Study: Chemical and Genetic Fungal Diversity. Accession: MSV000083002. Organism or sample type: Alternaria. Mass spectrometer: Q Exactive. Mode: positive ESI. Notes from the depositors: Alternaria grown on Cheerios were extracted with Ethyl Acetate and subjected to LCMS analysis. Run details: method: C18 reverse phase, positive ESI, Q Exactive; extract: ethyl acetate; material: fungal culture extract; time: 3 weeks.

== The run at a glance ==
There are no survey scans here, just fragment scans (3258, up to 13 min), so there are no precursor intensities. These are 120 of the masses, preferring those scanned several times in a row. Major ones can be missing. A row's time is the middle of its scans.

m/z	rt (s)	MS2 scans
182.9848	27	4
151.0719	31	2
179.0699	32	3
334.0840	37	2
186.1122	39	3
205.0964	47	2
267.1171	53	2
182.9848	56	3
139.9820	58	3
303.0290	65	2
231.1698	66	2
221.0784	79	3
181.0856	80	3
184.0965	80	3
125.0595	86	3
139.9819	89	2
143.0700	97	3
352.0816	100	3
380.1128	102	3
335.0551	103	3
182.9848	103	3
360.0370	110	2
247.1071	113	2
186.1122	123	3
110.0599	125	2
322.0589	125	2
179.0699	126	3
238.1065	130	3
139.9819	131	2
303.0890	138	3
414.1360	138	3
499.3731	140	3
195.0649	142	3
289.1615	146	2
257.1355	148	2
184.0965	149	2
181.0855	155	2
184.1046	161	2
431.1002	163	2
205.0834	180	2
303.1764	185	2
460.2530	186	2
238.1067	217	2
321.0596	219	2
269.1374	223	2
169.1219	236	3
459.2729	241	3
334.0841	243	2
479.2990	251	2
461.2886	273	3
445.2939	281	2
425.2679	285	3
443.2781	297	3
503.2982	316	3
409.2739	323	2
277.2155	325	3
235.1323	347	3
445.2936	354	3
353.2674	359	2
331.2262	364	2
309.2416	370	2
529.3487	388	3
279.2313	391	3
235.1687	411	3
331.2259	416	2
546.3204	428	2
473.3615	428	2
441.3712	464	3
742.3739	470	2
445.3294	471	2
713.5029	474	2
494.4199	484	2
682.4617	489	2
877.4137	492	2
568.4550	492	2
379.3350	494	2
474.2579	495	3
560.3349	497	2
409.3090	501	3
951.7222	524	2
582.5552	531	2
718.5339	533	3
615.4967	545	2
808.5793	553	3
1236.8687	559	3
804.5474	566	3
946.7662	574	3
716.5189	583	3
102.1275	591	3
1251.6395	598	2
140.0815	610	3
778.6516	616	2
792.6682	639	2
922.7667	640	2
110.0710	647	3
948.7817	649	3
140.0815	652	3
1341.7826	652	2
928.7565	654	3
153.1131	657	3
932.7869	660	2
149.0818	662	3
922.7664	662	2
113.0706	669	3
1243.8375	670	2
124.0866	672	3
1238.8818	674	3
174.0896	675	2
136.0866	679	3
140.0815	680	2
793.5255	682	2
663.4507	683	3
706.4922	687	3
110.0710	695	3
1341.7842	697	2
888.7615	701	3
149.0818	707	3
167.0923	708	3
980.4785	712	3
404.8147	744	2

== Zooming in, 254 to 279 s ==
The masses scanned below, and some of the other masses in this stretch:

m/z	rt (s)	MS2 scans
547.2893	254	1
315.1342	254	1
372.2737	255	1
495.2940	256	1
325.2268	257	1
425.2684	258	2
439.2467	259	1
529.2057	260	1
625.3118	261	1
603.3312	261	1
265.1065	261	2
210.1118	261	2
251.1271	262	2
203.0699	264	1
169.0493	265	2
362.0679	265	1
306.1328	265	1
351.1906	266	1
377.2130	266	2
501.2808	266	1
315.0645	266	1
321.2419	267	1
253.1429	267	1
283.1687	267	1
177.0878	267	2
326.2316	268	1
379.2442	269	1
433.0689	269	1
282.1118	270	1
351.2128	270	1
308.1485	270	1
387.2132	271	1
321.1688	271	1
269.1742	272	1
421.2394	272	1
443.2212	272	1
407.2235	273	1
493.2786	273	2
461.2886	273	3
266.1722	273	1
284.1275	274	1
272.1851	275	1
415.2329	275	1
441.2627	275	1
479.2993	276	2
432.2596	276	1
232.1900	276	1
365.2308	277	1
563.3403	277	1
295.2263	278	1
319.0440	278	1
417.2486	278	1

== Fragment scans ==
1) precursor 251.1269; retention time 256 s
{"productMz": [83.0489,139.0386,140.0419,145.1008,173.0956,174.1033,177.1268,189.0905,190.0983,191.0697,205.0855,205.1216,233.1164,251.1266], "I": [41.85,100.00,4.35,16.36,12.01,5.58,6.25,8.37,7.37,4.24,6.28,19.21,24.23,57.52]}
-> C14H19O4+; most likely C14H18O4 as [M+H]+. No structure assigned.
Peak formulas, by exact mass:
  m/z 83.0489 C5H7O+
  m/z 139.0386 C7H7O3+
  m/z 145.1008 C11H13+
  m/z 173.0956 C12H13O+ loss of C2H6O3
  m/z 177.1268 C12H17O+ loss of C2H2O3
  m/z 189.0905 C12H13O2+ loss of C2H6O2
  m/z 191.0697 C11H11O3+ loss of C3H8O
  m/z 205.0855 C12H13O3+ loss of C2H6O
  m/z 205.1216 C13H17O2+ loss of CH2O2
  m/z 233.1164 C14H17O3+ loss of H2O
  m/z 251.1266 C14H19O4+ (precursor)

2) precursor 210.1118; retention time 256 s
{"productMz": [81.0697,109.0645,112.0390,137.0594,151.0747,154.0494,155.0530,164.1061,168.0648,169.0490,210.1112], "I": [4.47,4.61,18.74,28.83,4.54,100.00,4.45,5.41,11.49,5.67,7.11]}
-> C11H16NO3+; most likely C11H15NO3 as [M+H]+. No structure assigned.
Peak formulas, by exact mass:
  m/z 81.0697 C6H9+
  m/z 109.0645 C7H9O+
  m/z 112.0390 C5H6NO2+ loss of C6H10O
  m/z 137.0594 C8H9O2+ loss of C3H7NO
  m/z 151.0747 C9H11O2+ loss of C2H5NO
  m/z 154.0494 C7H8NO3+ loss of C4H8
  m/z 164.1061 C10H14NO+ loss of CH2O2
  m/z 168.0648 C8H10NO3+ loss of C3H6
  m/z 210.1112 C11H16NO3+ (precursor)

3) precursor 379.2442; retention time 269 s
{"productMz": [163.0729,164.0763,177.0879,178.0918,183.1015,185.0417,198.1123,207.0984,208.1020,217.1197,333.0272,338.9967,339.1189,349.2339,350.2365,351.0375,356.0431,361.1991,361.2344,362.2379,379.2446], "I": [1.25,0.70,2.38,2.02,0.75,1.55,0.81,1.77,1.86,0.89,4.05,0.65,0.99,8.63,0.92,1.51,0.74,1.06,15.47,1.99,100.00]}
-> C20H36NaO5+; most likely C20H36O5 as [M+Na]+. No structure assigned.
Peak formulas, by exact mass:
  m/z 163.0729 C8H12NaO2+
  m/z 177.0879 C9H14NaO2+
  m/z 183.1015 C10H15O3+
  m/z 185.0417 C6H10NaO5+
  m/z 207.0984 C10H16NaO3+
  m/z 217.1197 C12H18NaO2+
  m/z 349.2339 C19H34NaO4+ loss of CH2O
  m/z 361.2344 C20H34NaO4+ loss of H2O
  m/z 379.2446 C20H36NaO5+ (precursor)

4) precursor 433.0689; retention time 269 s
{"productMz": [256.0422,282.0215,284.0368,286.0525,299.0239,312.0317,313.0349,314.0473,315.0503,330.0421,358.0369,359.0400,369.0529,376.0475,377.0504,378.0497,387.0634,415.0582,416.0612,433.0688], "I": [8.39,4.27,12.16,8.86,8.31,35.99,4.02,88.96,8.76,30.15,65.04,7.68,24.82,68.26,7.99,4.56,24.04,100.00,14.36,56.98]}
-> Likely iron adduct ion: FeC18H21N2O7+.

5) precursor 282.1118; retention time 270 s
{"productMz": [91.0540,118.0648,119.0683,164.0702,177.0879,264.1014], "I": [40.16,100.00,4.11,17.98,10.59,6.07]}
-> C17H16NO3+; most likely C17H15NO3 as [M+H]+. No structure assigned.
Peak formulas, by exact mass:
  m/z 91.0540 C7H7+
  m/z 118.0648 C8H8N+
  m/z 164.0702 C9H10NO2+
  m/z 264.1014 C17H14NO2+ loss of H2O
Structure candidates for C17H15NO3 [M+H]+, most likely first:
  O=C(Cc1ccccc1)NC(=Cc1ccccc1)C(=O)O (in silico) (0.17)
  not listed (0.83)

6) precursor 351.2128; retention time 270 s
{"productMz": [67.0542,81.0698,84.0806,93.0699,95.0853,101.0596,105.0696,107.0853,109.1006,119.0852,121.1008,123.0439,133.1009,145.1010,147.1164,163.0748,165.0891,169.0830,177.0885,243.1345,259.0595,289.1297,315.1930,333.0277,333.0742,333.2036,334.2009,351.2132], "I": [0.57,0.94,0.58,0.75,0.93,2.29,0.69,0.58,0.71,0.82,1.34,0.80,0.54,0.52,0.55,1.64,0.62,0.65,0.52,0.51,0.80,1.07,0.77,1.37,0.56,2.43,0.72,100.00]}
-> Losses from the precursor: H2O to 333.2036, 2 H2O to 315.1930. By mass alone: 147.1164 C11H15+, 145.1010 C11H13+, 133.1009 C10H13+, 123.0439 C7H7O2+, 121.1008 C9H13+, 119.0852 C9H11+, 109.1006 C8H13+, 107.0853 C8H11+, 105.0696 C8H9+, 101.0596 C5H9O2+, 95.0853 C7H11+, 93.0699 C7H9+, 84.0806 C5H10N+, 81.0698 C6H9+, 67.0542 C5H7+. Possible markers: 84.0806 (lysine or pipecolate immonium). No formula scored well. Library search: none.

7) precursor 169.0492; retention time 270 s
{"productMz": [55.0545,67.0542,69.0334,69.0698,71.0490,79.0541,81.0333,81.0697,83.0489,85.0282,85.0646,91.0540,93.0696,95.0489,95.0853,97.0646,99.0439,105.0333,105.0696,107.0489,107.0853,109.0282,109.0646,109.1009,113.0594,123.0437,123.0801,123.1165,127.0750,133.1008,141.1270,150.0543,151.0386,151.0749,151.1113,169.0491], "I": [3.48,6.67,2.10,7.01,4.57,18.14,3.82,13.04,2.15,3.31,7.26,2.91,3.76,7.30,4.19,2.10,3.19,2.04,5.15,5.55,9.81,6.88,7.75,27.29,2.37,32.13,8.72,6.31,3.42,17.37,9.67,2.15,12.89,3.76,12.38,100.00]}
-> C8H9O4+; most likely C8H8O4 as [M+H]+. No structure assigned.
Peak formulas, by exact mass:
  m/z 55.0545 C4H7+
  m/z 67.0542 C5H7+
  m/z 69.0334 C4H5O+
  m/z 69.0698 C5H9+ loss of C3O4
  m/z 71.0490 C4H7O+ loss of C4H2O3
  m/z 79.0541 C6H7+ loss of C2H2O4
  m/z 81.0333 C5H5O+ loss of C3H4O3
  m/z 81.0697 C6H9+ loss of C2O4
  m/z 83.0489 C5H7O+ loss of C3H2O3
  m/z 85.0282 C4H5O2+ loss of C4H4O2
  m/z 85.0646 C5H9O+ loss of C3O3
  m/z 91.0540 C7H7+ loss of CH2O4
  m/z 95.0489 C6H7O+ loss of C2H2O3
  m/z 97.0646 C6H9O+ loss of C2O3
  m/z 99.0439 C5H7O2+ loss of C3H2O2
  m/z 105.0333 C7H5O+ loss of CH2O2 + H2O
  m/z 107.0489 C7H7O+ loss of CH2O3
  m/z 109.0282 C6H5O2+ loss of C2H4O2
  m/z 113.0594 C6H9O2+ loss of C2O2
  m/z 123.0437 C7H7O2+ loss of CH2O2
  m/z 151.0386 C8H7O3+ loss of H2O
  m/z 169.0491 C8H9O4+ (precursor)
Structure candidates for C8H8O4 [M+H]+, most likely first:
  Norcantharidin, O=C1OC(=O)C2C3CCC(O3)C12 (0.13)
  not listed (0.87)

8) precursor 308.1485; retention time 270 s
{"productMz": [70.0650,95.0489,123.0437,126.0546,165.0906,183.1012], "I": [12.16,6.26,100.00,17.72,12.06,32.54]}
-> Composition C16H22NO5+; not identified further.
Peak formulas, by exact mass:
  m/z 70.0650 C4H8N+
  m/z 95.0489 C6H7O+
  m/z 123.0437 C7H7O2+
  m/z 126.0546 C6H8NO2+
  m/z 165.0906 C10H13O2+
  m/z 183.1012 C10H15O3+

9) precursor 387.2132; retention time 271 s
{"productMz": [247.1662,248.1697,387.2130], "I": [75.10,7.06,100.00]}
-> C21H32NaO5+; most likely C21H32O5 as [M+Na]+. No structure assigned.
Peak formulas, by exact mass:
  m/z 247.1662 C14H24NaO2+
  m/z 387.2130 C21H32NaO5+ (precursor)
Structure candidates for C21H32O5 [M+Na]+, most likely first:
  Talarolutin B, CC1CC(=O)C2=C(O1)OC1(C)CCC3C(C)(C)C(O)CC(O)C3(C)C1C2 (0.22)
  Tricycloalternarene 6a, CC(CCC(O)C(C)(C)O)C1=CCC2(C)OC3=C(CC12)C(=O)CCC3O (0.11)
  Tricycloalternarene E, CC(CO)CCCC(C)C1=CCC2(C)OC3=C(CC12O)C(=O)C(O)CC3 (0.11)
  Tricycloalternarene 6b, CC(CCC(O)C(C)(C)O)C1=CCC2(C)OC3=C(CC12)C(=O)C(O)CC3 (0.08)
  not listed (0.48)

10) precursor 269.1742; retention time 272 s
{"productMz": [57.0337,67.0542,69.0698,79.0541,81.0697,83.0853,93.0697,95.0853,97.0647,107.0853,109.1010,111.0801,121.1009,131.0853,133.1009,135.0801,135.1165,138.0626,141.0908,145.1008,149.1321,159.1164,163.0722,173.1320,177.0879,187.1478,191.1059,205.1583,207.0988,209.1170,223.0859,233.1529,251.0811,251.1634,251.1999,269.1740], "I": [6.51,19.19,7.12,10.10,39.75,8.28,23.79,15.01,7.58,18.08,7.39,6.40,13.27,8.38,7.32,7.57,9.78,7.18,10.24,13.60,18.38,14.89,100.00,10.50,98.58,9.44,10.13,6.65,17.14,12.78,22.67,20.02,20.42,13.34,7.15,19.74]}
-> Ion formula probably C15H25O4+.
Peak formulas, by exact mass:
  m/z 57.0337 C3H5O+
  m/z 67.0542 C5H7+
  m/z 69.0698 C5H9+
  m/z 79.0541 C6H7+
  m/z 81.0697 C6H9+
  m/z 83.0853 C6H11+
  m/z 93.0697 C7H9+
  m/z 95.0853 C7H11+
  m/z 97.0647 C6H9O+
  m/z 107.0853 C8H11+
  m/z 109.1010 C8H13+
  m/z 111.0801 C7H11O+
  m/z 121.1009 C9H13+
  m/z 131.0853 C10H11+
  m/z 133.1009 C10H13+
  m/z 135.0801 C9H11O+
  m/z 135.1165 C10H15+
  m/z 141.0908 C8H13O2+
  m/z 145.1008 C11H13+
  m/z 149.1321 C11H17+
  m/z 159.1164 C12H15+
  m/z 173.1320 C13H17+
  m/z 187.1478 C14H19+
  m/z 191.1059 C12H15O2+
  m/z 205.1583 C14H21O+ loss of CH2O2 + H2O
  m/z 209.1170 C12H17O3+ loss of C3H8O
  m/z 233.1529 C15H21O2+ loss of 2 H2O
  m/z 251.1634 C15H23O3+ loss of H2O
  m/z 269.1740 C15H25O4+ (precursor)

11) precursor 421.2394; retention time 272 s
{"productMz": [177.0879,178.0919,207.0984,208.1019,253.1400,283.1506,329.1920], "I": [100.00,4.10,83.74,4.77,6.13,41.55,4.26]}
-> [M+H]+ of C16H32N6O7, probably COCOCN(COC)c1nc(N(COC)COC)nc(N(COC)COC)n1.
Peak formulas, by exact mass:
  m/z 177.0879 C7H9N6+
  m/z 207.0984 C8H11N6O+
  m/z 329.1920 C13H25N6O4+ loss of C3H8O3
Structure candidates for C16H32N6O7 [M+H]+, most likely first:
  COCOCN(COC)c1nc(N(COC)COC)nc(N(COC)COC)n1 (0.76)
  not listed (0.24)

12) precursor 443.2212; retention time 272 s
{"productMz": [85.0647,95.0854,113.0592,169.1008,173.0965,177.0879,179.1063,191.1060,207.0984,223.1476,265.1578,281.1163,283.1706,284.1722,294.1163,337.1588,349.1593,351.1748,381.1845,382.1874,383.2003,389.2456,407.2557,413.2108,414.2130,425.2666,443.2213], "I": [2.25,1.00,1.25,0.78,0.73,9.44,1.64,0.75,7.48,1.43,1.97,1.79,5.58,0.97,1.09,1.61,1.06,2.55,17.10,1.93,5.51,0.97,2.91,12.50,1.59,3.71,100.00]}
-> Appears at about the same time as scan 11, and the two masses fit one molecule, C16H32N6O7, as [M+H]+ there and [M+Na]+ here. Tentatively COCOCN(COC)c1nc(N(COC)COC)nc(N(COC)COC)n1 or a related isomer (C16H32N6O7, [M+Na]+).
Peak formulas, by exact mass:
  m/z 85.0647 C5H9O+
  m/z 95.0854 C7H11+
  m/z 113.0592 C6H9O2+
  m/z 173.0965 C12H13O+
  m/z 179.1063 C11H15O2+
  m/z 191.1060 C12H15O2+
  m/z 294.1163 C10H17N5NaO4+
  m/z 337.1588 C12H22N6NaO4+
  m/z 351.1748 C13H24N6NaO4+ loss of C3H8O3
  m/z 381.1845 C14H26N6NaO5+ loss of C2H6O2
  m/z 383.2003 C14H28N6NaO5+ loss of C2H4O2
  m/z 413.2108 C15H30N6NaO6+ loss of CH2O
  m/z 443.2213 C16H32N6NaO7+ (precursor)
Structure candidates for C16H32N6O7 [M+Na]+, most likely first:
  COCOCN(COC)c1nc(N(COC)COC)nc(N(COC)COC)n1 (0.20)
  COCN(COC)c1nc(N(COC)COC)nc(N(COC)COCCO)n1 (in silico) (0.04)
  not listed (0.76)

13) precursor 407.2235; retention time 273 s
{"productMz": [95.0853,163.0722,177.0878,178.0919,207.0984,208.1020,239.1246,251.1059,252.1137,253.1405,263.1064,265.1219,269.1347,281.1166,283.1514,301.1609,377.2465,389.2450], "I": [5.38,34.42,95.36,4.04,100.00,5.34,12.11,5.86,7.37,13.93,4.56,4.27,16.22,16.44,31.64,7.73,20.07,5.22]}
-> C15H31N6O7+; most likely C15H30N6O7 as [M+H]+. No structure assigned.
Peak formulas, by exact mass:
  m/z 95.0853 C7H11+
  m/z 163.0722 C6H7N6+
  m/z 177.0878 C7H9N6+
  m/z 207.0984 C8H11N6O+
  m/z 283.1514 C13H21N3O4+•
  m/z 301.1609 C11H21N6O4+
Structure candidates for C15H30N6O7 [M+H]+, most likely first:
  COCOCN(COC)c1nc(N(CO)COC)nc(N(COC)COC)n1 (0.49)
  not listed (0.51)

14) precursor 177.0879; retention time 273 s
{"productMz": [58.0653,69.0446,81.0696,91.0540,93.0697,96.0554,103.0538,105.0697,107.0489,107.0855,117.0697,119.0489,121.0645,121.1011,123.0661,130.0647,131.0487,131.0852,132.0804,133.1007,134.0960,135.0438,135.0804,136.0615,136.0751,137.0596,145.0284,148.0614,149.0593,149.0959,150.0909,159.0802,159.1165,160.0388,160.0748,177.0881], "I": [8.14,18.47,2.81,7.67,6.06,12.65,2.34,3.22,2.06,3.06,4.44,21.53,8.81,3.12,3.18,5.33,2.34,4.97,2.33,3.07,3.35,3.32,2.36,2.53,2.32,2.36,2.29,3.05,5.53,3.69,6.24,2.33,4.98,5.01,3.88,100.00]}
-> Ion formula probably C7H9N6+. A better scan would help confirm this.

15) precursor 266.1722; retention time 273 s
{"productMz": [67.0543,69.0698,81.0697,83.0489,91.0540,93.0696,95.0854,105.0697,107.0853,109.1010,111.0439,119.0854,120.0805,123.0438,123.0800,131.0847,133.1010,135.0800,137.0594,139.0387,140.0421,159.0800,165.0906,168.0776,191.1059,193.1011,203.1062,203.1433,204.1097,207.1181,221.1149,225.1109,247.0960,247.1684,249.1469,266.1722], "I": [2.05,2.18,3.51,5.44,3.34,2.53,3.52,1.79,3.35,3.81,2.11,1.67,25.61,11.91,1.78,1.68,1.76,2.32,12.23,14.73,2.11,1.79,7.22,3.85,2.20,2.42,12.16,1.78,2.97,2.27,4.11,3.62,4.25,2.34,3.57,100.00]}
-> Tentatively N-Undecanoylglycine, CCCCCCCCCCC(=O)NCC(=O)O or a related isomer (C13H25NO3, [M+Na]+). This ion alone may not settle the call.
Peak formulas, by exact mass:
  m/z 67.0543 C5H7+
  m/z 69.0698 C5H9+
  m/z 81.0697 C6H9+
  m/z 83.0489 C5H7O+
  m/z 91.0540 C7H7+
  m/z 93.0696 C7H9+
  m/z 95.0854 C7H11+
  m/z 105.0697 C8H9+
  m/z 107.0853 C8H11+
  m/z 109.1010 C8H13+
  m/z 111.0439 C6H7O2+
  m/z 119.0854 C9H11+
  m/z 120.0805 C8H10N+
  m/z 123.0438 C7H7O2+
  m/z 123.0800 C8H11O+
  m/z 131.0847 C10H11+
  m/z 133.1010 C10H13+
  m/z 135.0800 C9H11O+
  m/z 137.0594 C8H9O2+
  m/z 165.0906 C10H13O2+
  m/z 221.1149 C11H18NaO3+ loss of C2H7N
  m/z 266.1722 C13H25NNaO3+ (precursor)

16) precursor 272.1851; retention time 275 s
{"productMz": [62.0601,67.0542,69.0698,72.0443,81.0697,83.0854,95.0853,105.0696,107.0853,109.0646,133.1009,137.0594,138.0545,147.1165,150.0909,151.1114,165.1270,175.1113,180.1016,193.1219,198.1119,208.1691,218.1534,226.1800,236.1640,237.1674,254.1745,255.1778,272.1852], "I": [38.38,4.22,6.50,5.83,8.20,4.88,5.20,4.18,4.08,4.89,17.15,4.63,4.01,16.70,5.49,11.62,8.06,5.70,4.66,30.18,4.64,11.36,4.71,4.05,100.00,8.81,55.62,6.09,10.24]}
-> Tentatively the lipid NAE 12:2;O2 (C14H25NO4, [M+H]+).
Peak formulas, by exact mass:
  m/z 62.0601 C2H8NO+
  m/z 67.0542 C5H7+
  m/z 69.0698 C5H9+
  m/z 72.0443 C3H6NO+
  m/z 81.0697 C6H9+
  m/z 83.0854 C6H11+
  m/z 95.0853 C7H11+
  m/z 105.0696 C8H9+
  m/z 107.0853 C8H11+
  m/z 109.0646 C7H9O+
  m/z 133.1009 C10H13+
  m/z 137.0594 C8H9O2+
  m/z 138.0545 C7H8NO2+
  m/z 147.1165 C11H15+
  m/z 151.1114 C10H15O+
  m/z 165.1270 C11H17O+
  m/z 175.1113 C12H15O+
  m/z 193.1219 C12H17O2+
  m/z 198.1119 C10H16NO3+ loss of C4H10O
  m/z 208.1691 C13H22NO+ loss of CH2O2 + H2O
  m/z 218.1534 C14H20NO+ loss of 3 H2O
  m/z 226.1800 C13H24NO2+ loss of CH2O2
  m/z 236.1640 C14H22NO2+ loss of 2 H2O
  m/z 254.1745 C14H24NO3+ loss of H2O
  m/z 272.1852 C14H26NO4+ (precursor)

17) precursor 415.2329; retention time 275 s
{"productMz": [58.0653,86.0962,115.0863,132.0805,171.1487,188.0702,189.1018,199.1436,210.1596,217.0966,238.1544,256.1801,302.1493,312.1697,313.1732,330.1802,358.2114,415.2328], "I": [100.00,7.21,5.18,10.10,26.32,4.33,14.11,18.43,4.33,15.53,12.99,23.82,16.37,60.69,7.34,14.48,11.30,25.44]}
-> [M+H]+ of Tentoxin (C22H30N4O4); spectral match. CC(C)CC1NC(=O)C(C)N(C)C(=O)CNC(=O)C(=Cc2ccccc2)N(C)C1=O A positional isomer or stereoisomer could give the same spectrum.
Peak formulas, by exact mass:
  m/z 58.0653 C3H8N+
  m/z 86.0962 C5H12N+
  m/z 115.0863 C5H11N2O+
  m/z 132.0805 C9H10N+
  m/z 171.1487 C9H19N2O+
  m/z 188.0702 C11H10NO2+
  m/z 189.1018 C11H13N2O+
  m/z 199.1436 C10H19N2O2+
  m/z 210.1596 C11H20N3O+
  m/z 217.0966 C12H13N2O2+
  m/z 238.1544 C12H20N3O2+
  m/z 256.1801 C16H22N3+
  m/z 302.1493 C16H20N3O3+
  m/z 312.1697 C18H22N3O2+
  m/z 330.1802 C18H24N3O3+ loss of C4H7NO
  m/z 358.2114 C20H28N3O3+ loss of C2H3NO
  m/z 415.2328 C22H31N4O4+ (precursor)

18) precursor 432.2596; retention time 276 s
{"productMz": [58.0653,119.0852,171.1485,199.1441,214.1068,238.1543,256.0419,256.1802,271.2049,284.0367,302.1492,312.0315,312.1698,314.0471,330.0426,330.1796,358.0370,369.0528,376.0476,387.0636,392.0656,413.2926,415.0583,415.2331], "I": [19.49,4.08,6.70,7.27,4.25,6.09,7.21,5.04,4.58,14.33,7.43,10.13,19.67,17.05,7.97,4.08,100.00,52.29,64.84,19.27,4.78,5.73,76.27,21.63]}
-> Comes out with scan 17, and the two masses fit one molecule, C22H30N4O4, as [M+H]+ there and [M+NH4]+ here. So this ion is probably C22H34N5O4+.

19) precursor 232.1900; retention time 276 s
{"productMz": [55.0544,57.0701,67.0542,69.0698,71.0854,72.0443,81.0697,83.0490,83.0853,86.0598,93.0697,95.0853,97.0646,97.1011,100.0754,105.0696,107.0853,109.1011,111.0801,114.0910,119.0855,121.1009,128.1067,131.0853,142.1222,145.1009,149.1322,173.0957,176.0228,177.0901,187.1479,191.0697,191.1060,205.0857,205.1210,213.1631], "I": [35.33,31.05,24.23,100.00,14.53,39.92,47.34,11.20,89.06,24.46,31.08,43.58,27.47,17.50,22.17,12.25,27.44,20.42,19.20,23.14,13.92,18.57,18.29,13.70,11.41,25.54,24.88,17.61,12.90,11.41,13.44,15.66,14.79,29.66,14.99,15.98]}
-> C12H26NO3+; most likely C12H25NO3 as [M+H]+. No structure assigned.
Peak formulas, by exact mass:
  m/z 55.0544 C4H7+
  m/z 57.0701 C4H9+
  m/z 67.0542 C5H7+
  m/z 69.0698 C5H9+
  m/z 71.0854 C5H11+
  m/z 72.0443 C3H6NO+
  m/z 81.0697 C6H9+
  m/z 83.0490 C5H7O+
  m/z 83.0853 C6H11+
  m/z 86.0598 C4H8NO+
  m/z 93.0697 C7H9+
  m/z 95.0853 C7H11+
  m/z 97.0646 C6H9O+
  m/z 97.1011 C7H13+
  m/z 100.0754 C5H10NO+
  m/z 105.0696 C8H9+
  m/z 107.0853 C8H11+
  m/z 109.1011 C8H13+
  m/z 111.0801 C7H11O+
  m/z 114.0910 C6H12NO+
  m/z 119.0855 C9H11+
  m/z 121.1009 C9H13+
  m/z 128.1067 C7H14NO+
  m/z 142.1222 C8H16NO+ loss of C4H10O2
  m/z 149.1322 C11H17+

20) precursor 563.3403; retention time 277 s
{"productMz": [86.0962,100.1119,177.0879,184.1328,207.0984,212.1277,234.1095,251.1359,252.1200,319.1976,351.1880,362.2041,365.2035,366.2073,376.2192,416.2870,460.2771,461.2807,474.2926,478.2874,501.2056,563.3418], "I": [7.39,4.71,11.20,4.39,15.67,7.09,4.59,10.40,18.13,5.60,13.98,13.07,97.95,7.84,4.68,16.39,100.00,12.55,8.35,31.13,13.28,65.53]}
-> C27H48N4NaO7+; most likely C27H48N4O7 as [M+Na]+. No structure assigned.
Peak formulas, by exact mass:
  m/z 86.0962 C5H12N+
  m/z 100.1119 C6H14N+
  m/z 177.0879 C9H14NaO2+
  m/z 184.1328 C10H18NO2+
  m/z 207.0984 C10H16NaO3+
  m/z 212.1277 C11H18NO3+
  m/z 234.1095 C11H17NNaO3+
  m/z 251.1359 C11H20N2NaO3+
  m/z 252.1200 C11H19NNaO4+
  m/z 351.1880 C16H28N2NaO5+
  m/z 362.2041 C17H29N3NaO4+
  m/z 376.2192 C18H31N3NaO4+
  m/z 416.2870 C22H39N3NaO3+
  m/z 460.2771 C23H39N3NaO5+
  m/z 474.2926 C24H41N3NaO5+ loss of C3H7NO2
  m/z 478.2874 C23H41N3NaO6+ loss of C4H7NO
  m/z 563.3418 C27H48N4NaO7+ (precursor)

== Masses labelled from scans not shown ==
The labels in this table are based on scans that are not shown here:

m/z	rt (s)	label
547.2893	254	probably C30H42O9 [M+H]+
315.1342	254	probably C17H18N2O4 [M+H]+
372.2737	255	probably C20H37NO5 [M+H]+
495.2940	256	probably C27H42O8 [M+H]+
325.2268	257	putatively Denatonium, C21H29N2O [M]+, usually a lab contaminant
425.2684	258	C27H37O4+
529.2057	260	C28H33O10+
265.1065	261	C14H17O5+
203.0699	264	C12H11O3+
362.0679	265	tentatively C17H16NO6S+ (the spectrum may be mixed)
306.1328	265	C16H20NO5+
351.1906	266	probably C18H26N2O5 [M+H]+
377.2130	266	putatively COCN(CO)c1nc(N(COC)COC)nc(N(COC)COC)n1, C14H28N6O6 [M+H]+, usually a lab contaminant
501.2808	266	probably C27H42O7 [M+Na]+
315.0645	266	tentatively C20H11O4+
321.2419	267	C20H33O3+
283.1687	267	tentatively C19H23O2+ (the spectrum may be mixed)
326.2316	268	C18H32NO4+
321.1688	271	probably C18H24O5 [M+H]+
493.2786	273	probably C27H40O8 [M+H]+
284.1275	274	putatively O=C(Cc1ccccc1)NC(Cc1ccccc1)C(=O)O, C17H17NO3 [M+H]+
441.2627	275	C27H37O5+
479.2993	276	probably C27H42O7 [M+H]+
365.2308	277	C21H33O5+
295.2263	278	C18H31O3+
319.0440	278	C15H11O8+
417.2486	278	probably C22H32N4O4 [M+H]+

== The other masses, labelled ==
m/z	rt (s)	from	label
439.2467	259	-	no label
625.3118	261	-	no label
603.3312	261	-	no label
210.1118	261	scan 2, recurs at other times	probably C11H15NO3 [M+H]+ (perhaps background, or a peak's tail)
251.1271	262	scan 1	probably C14H18O4 [M+H]+
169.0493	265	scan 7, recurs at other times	probably C8H8O4 [M+H]+ (perhaps background, or a peak's tail)
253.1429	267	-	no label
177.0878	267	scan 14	tentatively C7H9N6+
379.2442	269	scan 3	probably C20H36O5 [M+Na]+
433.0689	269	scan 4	probably an iron adduct ion
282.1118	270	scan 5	probably C17H15NO3 [M+H]+
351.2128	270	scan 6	no label
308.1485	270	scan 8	C16H22NO5+
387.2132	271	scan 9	probably C21H32O5 [M+Na]+
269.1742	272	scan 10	tentatively C15H25O4+
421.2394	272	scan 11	likely COCOCN(COC)c1nc(N(COC)COC)nc(N(COC)COC)n1, C16H32N6O7 [M+H]+, usually a lab contaminant
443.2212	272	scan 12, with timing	probably [M+Na]+ of the molecule that gives 421.2394 (likely COCOCN(COC)c1nc(N(COC)COC)nc(N(COC)COC)n1), usually a lab contaminant
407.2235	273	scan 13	probably C15H30N6O7 [M+H]+
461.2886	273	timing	probably [M+H-H2O]+ of the molecule that gives 479.2993 (C27H42O7)
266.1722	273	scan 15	tentatively N-Undecanoylglycine or an isomer, C13H25NO3 [M+Na]+
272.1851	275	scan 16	tentatively NAE 12:2;O2, C14H25NO4 [M+H]+
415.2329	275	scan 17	putatively Tentoxin or an isomer, C22H30N4O4 [M+H]+
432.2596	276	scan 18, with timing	probably [M+NH4]+ of the molecule that gives 415.2329 (putatively Tentoxin or an isomer)
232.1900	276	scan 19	probably C12H25NO3 [M+H]+
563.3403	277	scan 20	probably C27H48N4O7 [M+Na]+

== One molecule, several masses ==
- At 272 s, 2 masses probably come from one molecule, likely COCOCN(COC)c1nc(N(COC)COC)nc(N(COC)COC)n1 (C16H32N6O7), usually a lab contaminant: 421.2394 [M+H]+ and 443.2212 [M+Na]+.
- At 275 s, 2 masses probably come from one molecule, putatively Tentoxin or an isomer (C22H30N4O4): 415.2329 [M+H]+ and 432.2596 [M+NH4]+.
- At 276 s, 2 masses probably come from one molecule, C27H42O7: 479.2993 [M+H]+ and 461.2886 [M+H-H2O]+.